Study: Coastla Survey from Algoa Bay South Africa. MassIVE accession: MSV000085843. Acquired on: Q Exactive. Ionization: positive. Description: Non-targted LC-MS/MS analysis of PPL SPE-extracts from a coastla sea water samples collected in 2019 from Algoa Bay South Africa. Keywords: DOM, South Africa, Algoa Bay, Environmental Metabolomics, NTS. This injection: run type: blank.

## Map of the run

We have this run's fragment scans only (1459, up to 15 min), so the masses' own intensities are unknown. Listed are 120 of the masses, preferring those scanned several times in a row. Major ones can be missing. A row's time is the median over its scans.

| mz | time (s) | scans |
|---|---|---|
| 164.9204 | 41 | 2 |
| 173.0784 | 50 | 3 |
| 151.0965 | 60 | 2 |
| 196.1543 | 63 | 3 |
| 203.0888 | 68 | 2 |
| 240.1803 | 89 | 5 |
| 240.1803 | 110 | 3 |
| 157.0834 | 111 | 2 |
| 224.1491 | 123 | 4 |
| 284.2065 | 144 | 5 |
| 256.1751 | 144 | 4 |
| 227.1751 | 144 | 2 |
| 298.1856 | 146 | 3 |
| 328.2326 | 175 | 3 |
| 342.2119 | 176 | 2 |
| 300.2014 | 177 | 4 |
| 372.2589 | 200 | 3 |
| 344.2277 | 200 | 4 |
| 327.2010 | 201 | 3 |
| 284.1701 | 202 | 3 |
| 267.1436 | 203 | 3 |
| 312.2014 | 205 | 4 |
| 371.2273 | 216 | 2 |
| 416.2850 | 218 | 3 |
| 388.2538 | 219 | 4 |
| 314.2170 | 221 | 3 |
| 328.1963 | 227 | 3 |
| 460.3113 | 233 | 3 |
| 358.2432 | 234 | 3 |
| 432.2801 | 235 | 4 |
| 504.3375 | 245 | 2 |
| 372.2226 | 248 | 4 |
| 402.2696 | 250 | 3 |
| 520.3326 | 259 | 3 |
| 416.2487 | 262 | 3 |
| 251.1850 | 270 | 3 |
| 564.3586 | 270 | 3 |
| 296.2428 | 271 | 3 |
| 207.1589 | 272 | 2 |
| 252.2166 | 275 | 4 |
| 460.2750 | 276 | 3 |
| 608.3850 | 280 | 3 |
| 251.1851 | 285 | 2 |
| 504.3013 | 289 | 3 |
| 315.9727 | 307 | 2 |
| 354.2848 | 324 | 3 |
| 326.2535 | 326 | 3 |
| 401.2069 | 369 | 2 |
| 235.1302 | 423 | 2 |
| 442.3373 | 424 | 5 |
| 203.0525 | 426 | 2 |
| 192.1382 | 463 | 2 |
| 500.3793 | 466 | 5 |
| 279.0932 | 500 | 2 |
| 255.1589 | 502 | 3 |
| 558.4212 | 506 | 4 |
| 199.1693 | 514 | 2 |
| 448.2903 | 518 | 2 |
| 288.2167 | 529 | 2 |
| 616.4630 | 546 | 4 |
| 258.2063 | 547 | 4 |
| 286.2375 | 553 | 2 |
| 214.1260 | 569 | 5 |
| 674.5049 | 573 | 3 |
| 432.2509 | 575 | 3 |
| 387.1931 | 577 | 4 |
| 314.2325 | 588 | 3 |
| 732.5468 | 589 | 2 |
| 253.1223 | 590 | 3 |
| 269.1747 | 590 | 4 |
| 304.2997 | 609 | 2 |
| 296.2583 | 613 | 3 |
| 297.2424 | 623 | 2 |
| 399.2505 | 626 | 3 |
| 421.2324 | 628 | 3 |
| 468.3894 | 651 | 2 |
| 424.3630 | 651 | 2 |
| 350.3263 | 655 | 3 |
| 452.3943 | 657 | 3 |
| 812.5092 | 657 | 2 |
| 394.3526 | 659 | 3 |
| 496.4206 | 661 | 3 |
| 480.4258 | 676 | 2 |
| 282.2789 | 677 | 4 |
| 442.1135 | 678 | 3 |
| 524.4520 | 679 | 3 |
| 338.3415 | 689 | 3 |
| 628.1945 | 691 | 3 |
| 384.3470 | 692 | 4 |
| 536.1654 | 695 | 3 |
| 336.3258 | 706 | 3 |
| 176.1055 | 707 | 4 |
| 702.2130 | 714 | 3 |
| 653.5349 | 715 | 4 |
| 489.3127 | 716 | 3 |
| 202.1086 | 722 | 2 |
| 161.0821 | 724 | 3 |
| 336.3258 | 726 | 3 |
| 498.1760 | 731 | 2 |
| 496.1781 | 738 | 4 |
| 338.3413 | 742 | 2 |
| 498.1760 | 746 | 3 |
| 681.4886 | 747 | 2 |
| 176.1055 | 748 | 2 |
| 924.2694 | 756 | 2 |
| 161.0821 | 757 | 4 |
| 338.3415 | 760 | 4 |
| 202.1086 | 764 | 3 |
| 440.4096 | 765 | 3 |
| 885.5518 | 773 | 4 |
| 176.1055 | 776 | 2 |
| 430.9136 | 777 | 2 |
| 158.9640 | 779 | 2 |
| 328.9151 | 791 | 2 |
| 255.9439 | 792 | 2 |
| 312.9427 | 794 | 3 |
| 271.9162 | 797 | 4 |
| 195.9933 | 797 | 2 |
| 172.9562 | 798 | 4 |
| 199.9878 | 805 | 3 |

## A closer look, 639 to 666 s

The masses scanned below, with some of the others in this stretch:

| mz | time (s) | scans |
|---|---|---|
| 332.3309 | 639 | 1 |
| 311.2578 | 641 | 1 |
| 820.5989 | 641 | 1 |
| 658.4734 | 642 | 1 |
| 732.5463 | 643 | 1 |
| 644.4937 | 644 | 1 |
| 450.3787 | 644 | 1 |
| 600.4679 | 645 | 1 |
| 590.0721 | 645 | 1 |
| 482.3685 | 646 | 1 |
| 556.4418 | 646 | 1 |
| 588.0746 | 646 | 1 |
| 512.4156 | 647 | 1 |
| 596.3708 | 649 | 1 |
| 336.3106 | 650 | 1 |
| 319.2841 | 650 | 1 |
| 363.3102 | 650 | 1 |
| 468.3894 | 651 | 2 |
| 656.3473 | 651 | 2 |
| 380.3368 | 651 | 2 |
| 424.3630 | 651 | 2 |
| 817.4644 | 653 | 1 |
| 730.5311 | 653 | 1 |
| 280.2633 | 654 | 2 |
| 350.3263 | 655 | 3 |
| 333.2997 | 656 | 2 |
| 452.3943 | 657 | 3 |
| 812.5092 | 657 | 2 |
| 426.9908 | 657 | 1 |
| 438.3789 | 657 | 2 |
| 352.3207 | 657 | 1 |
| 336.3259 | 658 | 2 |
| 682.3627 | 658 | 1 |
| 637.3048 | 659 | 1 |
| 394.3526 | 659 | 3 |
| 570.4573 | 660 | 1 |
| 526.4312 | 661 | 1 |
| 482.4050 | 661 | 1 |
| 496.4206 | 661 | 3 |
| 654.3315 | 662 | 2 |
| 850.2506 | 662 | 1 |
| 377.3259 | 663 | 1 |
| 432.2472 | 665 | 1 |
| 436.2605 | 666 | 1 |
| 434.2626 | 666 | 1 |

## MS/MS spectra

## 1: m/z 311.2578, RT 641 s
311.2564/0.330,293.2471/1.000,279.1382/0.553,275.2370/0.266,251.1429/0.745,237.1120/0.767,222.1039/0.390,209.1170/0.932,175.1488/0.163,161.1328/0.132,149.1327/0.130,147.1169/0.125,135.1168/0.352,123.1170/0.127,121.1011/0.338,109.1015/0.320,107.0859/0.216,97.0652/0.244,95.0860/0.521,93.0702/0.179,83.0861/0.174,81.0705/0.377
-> Fragment formulas: 95.0860 C7H11+, 81.0705 C6H9+. Composition C19H35O3+; not identified further.

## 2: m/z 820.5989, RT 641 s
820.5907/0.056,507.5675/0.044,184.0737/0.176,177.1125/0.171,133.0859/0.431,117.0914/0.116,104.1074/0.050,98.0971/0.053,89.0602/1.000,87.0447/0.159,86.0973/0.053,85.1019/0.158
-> Fragment formulas: 177.1125 C8H17O4+, 133.0859 C6H13O3+, 89.0602 C4H9O2+, 87.0447 C4H7O2+. [M+NH4]+ of C40H82O15; a weak lead is CCCCCCCCCCCCOCCOCCOCCOCCOCCOCCOCCOCCOCCOCCOCCOCCOCCOCCO or something close to it. Class: Organooxygen compounds.

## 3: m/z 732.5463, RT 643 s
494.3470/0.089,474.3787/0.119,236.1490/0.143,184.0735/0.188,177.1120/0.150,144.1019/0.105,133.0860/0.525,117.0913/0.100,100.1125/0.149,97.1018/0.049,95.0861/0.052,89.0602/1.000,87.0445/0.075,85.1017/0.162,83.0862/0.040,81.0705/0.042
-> Fragment formulas: 177.1120 C8H17O4+, 133.0860 C6H13O3+, 89.0602 C4H9O2+, 85.1017 C6H13+. [M+NH4]+ of C36H74O13; a weak lead is CCCCCCCCCCCCOCCOCCOCCOCCOCCOCCOCCOCCOCCOCCOCCOCCO or something close to it. Class: Organooxygen compounds.

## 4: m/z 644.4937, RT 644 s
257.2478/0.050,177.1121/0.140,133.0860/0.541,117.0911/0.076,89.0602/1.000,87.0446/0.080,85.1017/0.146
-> Fragment formulas: 133.0860 C6H13O3+, 89.0602 C4H9O2+. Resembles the [M+NH4]+ spectrum of Polidocanol (CCCCCCCCCCCCOCCOCCOCCOCCOCCOCCOCCOCCOCCO, m/z 600.4681); the precursor differs by +C2H4O. That gives C32H66O11 ([M+NH4]+). The scaffold is a hypothesis.

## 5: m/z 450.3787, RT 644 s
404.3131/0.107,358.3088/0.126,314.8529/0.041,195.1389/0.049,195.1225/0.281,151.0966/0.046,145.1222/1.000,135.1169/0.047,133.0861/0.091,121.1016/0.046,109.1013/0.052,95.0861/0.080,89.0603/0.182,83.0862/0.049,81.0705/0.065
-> Peaks explained: 195.1225 C8H19O5+, 145.1222 C8H17O2+, 95.0861 C7H11+. Ion formula probably C24H52NO6+.

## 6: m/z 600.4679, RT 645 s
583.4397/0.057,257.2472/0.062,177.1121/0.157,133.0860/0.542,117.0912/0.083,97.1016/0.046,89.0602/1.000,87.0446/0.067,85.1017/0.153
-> Assigned product ions: 177.1121 C8H17O4+, 133.0860 C6H13O3+, 117.0912 C6H13O2+, 89.0602 C4H9O2+, 87.0446 C4H7O2+, 85.1017 C6H13+. [M+NH4]+ of C30H62O10; a weak lead is CCCCCCCCCCOCC(C)OCC(C)OCCOCCOCCOCCOCCOCCOCCO or something close to it. Class: Organooxygen compounds.

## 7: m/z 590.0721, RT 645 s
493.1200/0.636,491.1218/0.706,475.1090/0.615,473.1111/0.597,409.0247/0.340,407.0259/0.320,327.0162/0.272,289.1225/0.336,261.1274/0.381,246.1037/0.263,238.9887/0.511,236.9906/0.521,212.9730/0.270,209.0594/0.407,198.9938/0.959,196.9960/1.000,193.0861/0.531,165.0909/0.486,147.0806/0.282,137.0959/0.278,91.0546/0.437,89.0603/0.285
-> Small ions: 147.0806 C10H11O+, 91.0546 C7H7+, 89.0603 C4H9O2+. Commonly read as 91.0546 (benzyl or tropylium), 89.0603 (polyethylene glycol unit), though other structures fit.

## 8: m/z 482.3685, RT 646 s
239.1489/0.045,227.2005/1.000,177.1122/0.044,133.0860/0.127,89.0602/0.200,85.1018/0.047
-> Fragments: 227.2005 C14H27O2+, 133.0860 C6H13O3+, 89.0602 C4H9O2+. Ion C24H52NO8+, likely [M+NH4]+ of C24H48O8; structure open.
Chance of each structure for C24H48O8 [M+NH4]+: CCCCCCCCCCCC(=O)OCCOCCOCCOCCOCCOCCO: 0.47; none of these: 0.53

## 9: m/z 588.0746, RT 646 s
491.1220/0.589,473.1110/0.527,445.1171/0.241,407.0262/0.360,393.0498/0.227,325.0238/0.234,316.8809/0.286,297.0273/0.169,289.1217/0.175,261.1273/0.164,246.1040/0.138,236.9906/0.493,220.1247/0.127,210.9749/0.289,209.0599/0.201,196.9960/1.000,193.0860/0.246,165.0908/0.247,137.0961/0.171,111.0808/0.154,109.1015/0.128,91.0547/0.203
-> Small ions: 137.0961 C9H13O+, 111.0808 C7H11O+, 109.1015 C8H13+, 91.0547 C7H7+. Commonly read as 91.0547 (benzyl or tropylium), though other structures fit.

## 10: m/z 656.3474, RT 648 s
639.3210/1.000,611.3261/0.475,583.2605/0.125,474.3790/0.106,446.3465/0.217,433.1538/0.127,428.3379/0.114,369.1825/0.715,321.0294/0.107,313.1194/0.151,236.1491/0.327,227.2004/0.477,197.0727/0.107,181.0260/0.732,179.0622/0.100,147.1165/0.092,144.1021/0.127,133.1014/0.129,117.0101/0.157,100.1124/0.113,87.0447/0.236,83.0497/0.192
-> Small ions: 144.1021 C7H14NO2+, 133.1014 C10H13+, 100.1124 C6H14N+, 87.0447 C4H7O2+, 83.0497 C5H7O+.

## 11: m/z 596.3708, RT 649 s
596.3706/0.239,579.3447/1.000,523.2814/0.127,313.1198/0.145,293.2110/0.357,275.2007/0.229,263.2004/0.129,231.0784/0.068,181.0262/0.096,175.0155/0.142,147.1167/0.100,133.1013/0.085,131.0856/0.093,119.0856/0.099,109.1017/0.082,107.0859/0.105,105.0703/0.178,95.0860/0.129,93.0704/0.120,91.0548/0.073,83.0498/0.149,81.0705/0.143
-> Small ions: 105.0703 C8H9+, 95.0860 C7H11+, 93.0704 C7H9+, 83.0498 C5H7O+, 81.0705 C6H9+.

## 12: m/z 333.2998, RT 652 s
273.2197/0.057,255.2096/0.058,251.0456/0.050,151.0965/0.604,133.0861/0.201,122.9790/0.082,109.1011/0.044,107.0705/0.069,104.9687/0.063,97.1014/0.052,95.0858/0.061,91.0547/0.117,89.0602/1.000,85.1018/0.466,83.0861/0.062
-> Assigned product ions: 151.0965 C6H15O4+, 85.1018 C6H13+. Composition C19H41O4+; not identified further. Class: Organooxygen compounds.

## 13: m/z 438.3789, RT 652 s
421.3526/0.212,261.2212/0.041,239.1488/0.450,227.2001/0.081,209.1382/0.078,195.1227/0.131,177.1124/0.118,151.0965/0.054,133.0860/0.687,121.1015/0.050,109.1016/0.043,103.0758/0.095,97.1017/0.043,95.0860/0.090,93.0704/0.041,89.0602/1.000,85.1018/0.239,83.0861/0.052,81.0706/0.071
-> Fragments: 421.3526 C23H49O6+, 239.1488 C10H23O6+, 85.1018 C6H13+. Ion C23H52NO6+, likely [M+NH4]+ of C23H48O6; structure open. Class: Organooxygen compounds.

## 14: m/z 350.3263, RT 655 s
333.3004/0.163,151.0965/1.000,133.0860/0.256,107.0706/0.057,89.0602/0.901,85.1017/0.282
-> Assigned ions: 151.0965 C6H15O4+, 85.1017 C6H13+. [M+NH4]+ of C19H40O4; a weak lead is 2-[2-(2-tridecoxyethoxy)ethoxy]ethanol, CCCCCCCCCCCCCOCCOCCOCCO or something close to it. Class: Organooxygen compounds.

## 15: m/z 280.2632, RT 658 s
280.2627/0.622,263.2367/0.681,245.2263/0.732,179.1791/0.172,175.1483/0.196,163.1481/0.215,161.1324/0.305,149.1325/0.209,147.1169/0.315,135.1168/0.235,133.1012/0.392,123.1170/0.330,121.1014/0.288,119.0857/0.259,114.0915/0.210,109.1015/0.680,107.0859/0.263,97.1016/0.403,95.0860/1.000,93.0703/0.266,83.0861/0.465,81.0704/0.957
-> Fragment formulas: 263.2367 C18H31O+, 245.2263 C18H29+, 95.0860 C7H11+, 81.0704 C6H9+. Likely the lipid FA 18:2 amide (C18H33NO, [M+H]+).

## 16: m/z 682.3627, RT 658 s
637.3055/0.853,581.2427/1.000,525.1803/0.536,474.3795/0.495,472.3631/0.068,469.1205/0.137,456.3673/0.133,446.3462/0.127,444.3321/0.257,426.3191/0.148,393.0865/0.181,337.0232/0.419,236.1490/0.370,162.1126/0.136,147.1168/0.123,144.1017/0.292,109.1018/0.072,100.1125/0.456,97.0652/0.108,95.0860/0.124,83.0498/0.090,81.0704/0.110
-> Neutral losses: C2H7N to 637.3055. Small ions: 162.1126 C7H16NO3+, 147.1168 C11H15+, 100.1125 C6H14N+, 95.0860 C7H11+, 81.0704 C6H9+.

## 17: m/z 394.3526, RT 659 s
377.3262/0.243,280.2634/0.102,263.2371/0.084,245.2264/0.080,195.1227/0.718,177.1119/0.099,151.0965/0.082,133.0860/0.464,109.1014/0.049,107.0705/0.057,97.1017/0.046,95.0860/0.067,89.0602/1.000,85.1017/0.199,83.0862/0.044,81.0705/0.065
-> Fragment formulas: 377.3262 C21H45O5+, 195.1227 C8H19O5+. Ion C21H48NO5+, likely [M+NH4]+ of C21H44O5; structure open. Class: Organooxygen compounds.
Chance of each structure for C21H44O5 [M+NH4]+: 2-[2-[2-(2-tridecoxyethoxy)ethoxy]ethoxy]ethanol, CCCCCCCCCCCCCOCCOCCOCCOCCO: 0.13; 2-[2-[2-(2-tridecan-7-yloxyethoxy)ethoxy]ethoxy]ethanol, CCCCCCC(CCCCCC)OCCOCCOCCOCCO: 0.06; CCCCCCCCCCCC(C)OCCOCCOCCOCCO (in silico): 0.04; none of these: 0.77

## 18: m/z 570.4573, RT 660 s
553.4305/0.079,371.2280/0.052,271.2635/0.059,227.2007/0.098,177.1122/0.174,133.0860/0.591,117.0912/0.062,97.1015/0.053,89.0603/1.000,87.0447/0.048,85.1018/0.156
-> Assigned product ions: 177.1122 C8H17O4+, 133.0860 C6H13O3+, 89.0603 C4H9O2+. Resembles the [M+NH4]+ spectrum of Polidocanol (CCCCCCCCCCCCOCCOCCOCCOCCOCCOCCOCCOCCOCCO, m/z 600.4681); the precursor differs by -CH2O. So [M+NH4]+ of C29H60O9. The formula is firmer than the structure.

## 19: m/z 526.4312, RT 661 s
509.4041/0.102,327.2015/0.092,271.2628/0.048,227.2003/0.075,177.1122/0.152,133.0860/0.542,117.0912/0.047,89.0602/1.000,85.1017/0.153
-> Fragment formulas: 327.2015 C14H31O8+, 227.2003 C14H27O2+, 85.1017 C6H13+. Ion C27H60NO8+, likely [M+NH4]+ of C27H56O8; structure open. Class: Organooxygen compounds.
Chance of each structure for C27H56O8 [M+NH4]+: CCCCCCCCCCCCCOCCOCCOCCOCCOCCOCCOCCO: 0.19; CCCCCCCCCCCC(C)OCCOCCOCCOCCOCCOCCOCCO (in silico): 0.10; none of these: 0.71

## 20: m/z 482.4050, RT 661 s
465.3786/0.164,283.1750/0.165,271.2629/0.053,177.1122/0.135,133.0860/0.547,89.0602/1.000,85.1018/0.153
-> Peaks explained: 465.3786 C25H53O7+, 283.1750 C12H27O7+, 85.1018 C6H13+. Ion C25H56NO7+, likely [M+NH4]+ of C25H52O7; structure open. Class: Organooxygen compounds.

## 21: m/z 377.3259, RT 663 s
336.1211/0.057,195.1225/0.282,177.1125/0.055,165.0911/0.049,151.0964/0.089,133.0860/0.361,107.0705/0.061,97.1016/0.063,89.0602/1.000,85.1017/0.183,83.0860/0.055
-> Appears at about the same time as scan 17, and together they fit one molecule, C21H44O5, as [M+NH4]+ there and [M+H]+ here. Peaks explained: 195.1225 C8H19O5+, 151.0964 C6H15O4+, 85.1017 C6H13+. [M+H]+ of C21H44O5; a weak lead is 2-[2-[2-(2-tridecoxyethoxy)ethoxy]ethoxy]ethanol, CCCCCCCCCCCCCOCCOCCOCCOCCO or something close to it. Class: Organooxygen compounds.

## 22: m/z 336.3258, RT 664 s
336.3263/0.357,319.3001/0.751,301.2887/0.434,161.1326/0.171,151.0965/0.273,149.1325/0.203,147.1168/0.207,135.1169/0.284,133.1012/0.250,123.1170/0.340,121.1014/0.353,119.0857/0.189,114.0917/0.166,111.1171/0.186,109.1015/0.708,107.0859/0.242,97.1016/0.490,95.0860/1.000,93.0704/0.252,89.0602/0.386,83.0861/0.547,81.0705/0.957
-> Peaks explained: 319.3001 C22H39O+, 109.1015 C8H13+, 95.0860 C7H11+, 81.0705 C6H9+. Ion C22H42NO+, likely [M+H]+ of C22H41NO; structure open.

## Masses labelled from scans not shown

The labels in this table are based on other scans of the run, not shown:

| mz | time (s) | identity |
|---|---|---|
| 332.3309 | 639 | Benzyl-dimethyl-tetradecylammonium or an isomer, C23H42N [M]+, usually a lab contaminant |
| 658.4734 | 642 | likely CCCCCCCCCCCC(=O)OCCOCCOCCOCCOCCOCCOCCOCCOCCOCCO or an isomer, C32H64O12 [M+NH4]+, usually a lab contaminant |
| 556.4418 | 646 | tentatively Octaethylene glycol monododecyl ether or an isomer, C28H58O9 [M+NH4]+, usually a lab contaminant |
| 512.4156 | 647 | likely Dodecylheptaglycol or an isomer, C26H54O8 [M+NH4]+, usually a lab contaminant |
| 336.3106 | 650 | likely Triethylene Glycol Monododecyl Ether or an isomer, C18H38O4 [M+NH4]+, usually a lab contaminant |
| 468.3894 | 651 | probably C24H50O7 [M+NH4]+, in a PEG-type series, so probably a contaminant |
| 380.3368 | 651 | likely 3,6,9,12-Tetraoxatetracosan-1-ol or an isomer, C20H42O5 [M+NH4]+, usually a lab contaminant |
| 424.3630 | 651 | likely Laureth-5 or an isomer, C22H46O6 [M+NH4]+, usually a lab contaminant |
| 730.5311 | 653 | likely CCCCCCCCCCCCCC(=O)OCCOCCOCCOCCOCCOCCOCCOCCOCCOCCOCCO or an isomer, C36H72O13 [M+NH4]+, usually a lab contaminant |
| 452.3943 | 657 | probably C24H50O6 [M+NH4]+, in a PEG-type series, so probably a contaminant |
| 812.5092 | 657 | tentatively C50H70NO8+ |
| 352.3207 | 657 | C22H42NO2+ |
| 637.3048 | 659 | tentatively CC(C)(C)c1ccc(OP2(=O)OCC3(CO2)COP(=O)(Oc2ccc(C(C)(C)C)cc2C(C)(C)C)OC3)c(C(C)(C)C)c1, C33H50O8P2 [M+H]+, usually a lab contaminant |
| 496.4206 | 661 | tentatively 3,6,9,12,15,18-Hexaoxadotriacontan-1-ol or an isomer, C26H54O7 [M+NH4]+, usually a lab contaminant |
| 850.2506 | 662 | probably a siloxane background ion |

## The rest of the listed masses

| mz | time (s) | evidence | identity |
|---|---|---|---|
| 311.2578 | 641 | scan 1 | probably C19H35O3+ |
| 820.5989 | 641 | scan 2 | tentatively CCCCCCCCCCCCOCCOCCOCCOCCOCCOCCOCCOCCOCCOCCOCCOCCOCCOCCO or an isomer, C40H82O15 [M+NH4]+, usually a lab contaminant |
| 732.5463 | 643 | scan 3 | tentatively CCCCCCCCCCCCOCCOCCOCCOCCOCCOCCOCCOCCOCCOCCOCCOCCO or an isomer, C36H74O13 [M+NH4]+, usually a lab contaminant |
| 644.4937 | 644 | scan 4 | probably C32H66O11 [M+NH4]+, in a PEG-type series, so probably a contaminant |
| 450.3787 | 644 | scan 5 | tentatively C24H52NO6+ |
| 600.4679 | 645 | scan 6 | tentatively CCCCCCCCCCOCC(C)OCC(C)OCCOCCOCCOCCOCCOCCOCCO or an isomer, C30H62O10 [M+NH4]+, usually a lab contaminant |
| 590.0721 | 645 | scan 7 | unassigned |
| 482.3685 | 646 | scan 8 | probably C24H48O8 [M+NH4]+ |
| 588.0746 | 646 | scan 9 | unassigned |
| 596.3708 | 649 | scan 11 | unassigned |
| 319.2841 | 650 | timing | probably [M+H]+ of the molecule that gives 336.3106 (likely Triethylene Glycol Monododecyl Ether or an isomer), usually a lab contaminant |
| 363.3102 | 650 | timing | probably [M+H]+ of the molecule that gives 380.3368 (likely 3,6,9,12-Tetraoxatetracosan-1-ol or an isomer), usually a lab contaminant |
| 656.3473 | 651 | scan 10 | unassigned |
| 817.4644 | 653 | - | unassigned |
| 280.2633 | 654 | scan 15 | likely FA 18:2 amide, C18H33NO [M+H]+ |
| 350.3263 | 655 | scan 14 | tentatively 2-[2-(2-tridecoxyethoxy)ethoxy]ethanol or an isomer, C19H40O4 [M+NH4]+, usually a lab contaminant |
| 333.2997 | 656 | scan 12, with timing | probably [M+H]+ of the molecule that gives 350.3263 (tentatively 2-[2-(2-tridecoxyethoxy)ethoxy]ethanol or an isomer), usually a lab contaminant |
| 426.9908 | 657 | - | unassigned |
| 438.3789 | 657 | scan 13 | probably C23H48O6 [M+NH4]+, in a PEG-type series, so probably a contaminant |
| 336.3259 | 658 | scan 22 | probably C22H41NO [M+H]+ |
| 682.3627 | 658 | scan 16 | unassigned |
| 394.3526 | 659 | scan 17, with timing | probably [M+NH4]+ of the molecule that gives 377.3259 (C21H44O5), usually a lab contaminant |
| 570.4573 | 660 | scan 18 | probably C29H60O9 [M+NH4]+, in a PEG-type series, so probably a contaminant |
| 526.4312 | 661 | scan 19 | probably C27H56O8 [M+NH4]+, in a PEG-type series, so probably a contaminant |
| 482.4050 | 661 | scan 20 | probably C25H52O7 [M+NH4]+, in a PEG-type series, so probably a contaminant |
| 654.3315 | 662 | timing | probably [M+NH4]+ of the molecule that gives 637.3048 (C33H50O8P2), usually a lab contaminant |
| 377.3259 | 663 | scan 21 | tentatively 2-[2-[2-(2-tridecoxyethoxy)ethoxy]ethoxy]ethanol or an isomer, C21H44O5 [M+H]+, usually a lab contaminant |
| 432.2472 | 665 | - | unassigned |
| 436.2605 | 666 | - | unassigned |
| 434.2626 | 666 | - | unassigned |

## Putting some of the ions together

- At 650 s, 2 masses probably come from one molecule, likely Triethylene Glycol Monododecyl Ether or an isomer (C18H38O4), usually a lab contaminant: 336.3106 [M+NH4]+ and 319.2841 [M+H]+.
- At 651 s, 2 masses probably come from one molecule, likely 3,6,9,12-Tetraoxatetracosan-1-ol or an isomer (C20H42O5), usually a lab contaminant: 380.3368 [M+NH4]+ and 363.3102 [M+H]+.
- At 655 s, 2 masses probably come from one molecule, tentatively 2-[2-(2-tridecoxyethoxy)ethoxy]ethanol or an isomer (C19H40O4), usually a lab contaminant: 350.3263 [M+NH4]+ and 333.2997 [M+H]+.
- At 659 s, 2 masses probably come from one molecule, tentatively CC(C)(C)c1ccc(OP2(=O)OCC3(CO2)COP(=O)(Oc2ccc(C(C)(C)C)cc2C(C)(C)C)OC3)c(C(C)(C)C)c1 (C33H50O8P2), usually a lab contaminant: 637.3048 [M+H]+ and 654.3315 [M+NH4]+.
- At 663 s, 2 masses probably come from one molecule, tentatively 2-[2-[2-(2-tridecoxyethoxy)ethoxy]ethoxy]ethanol or an isomer (C21H44O5), usually a lab contaminant: 377.3259 [M+H]+ and 394.3526 [M+NH4]+.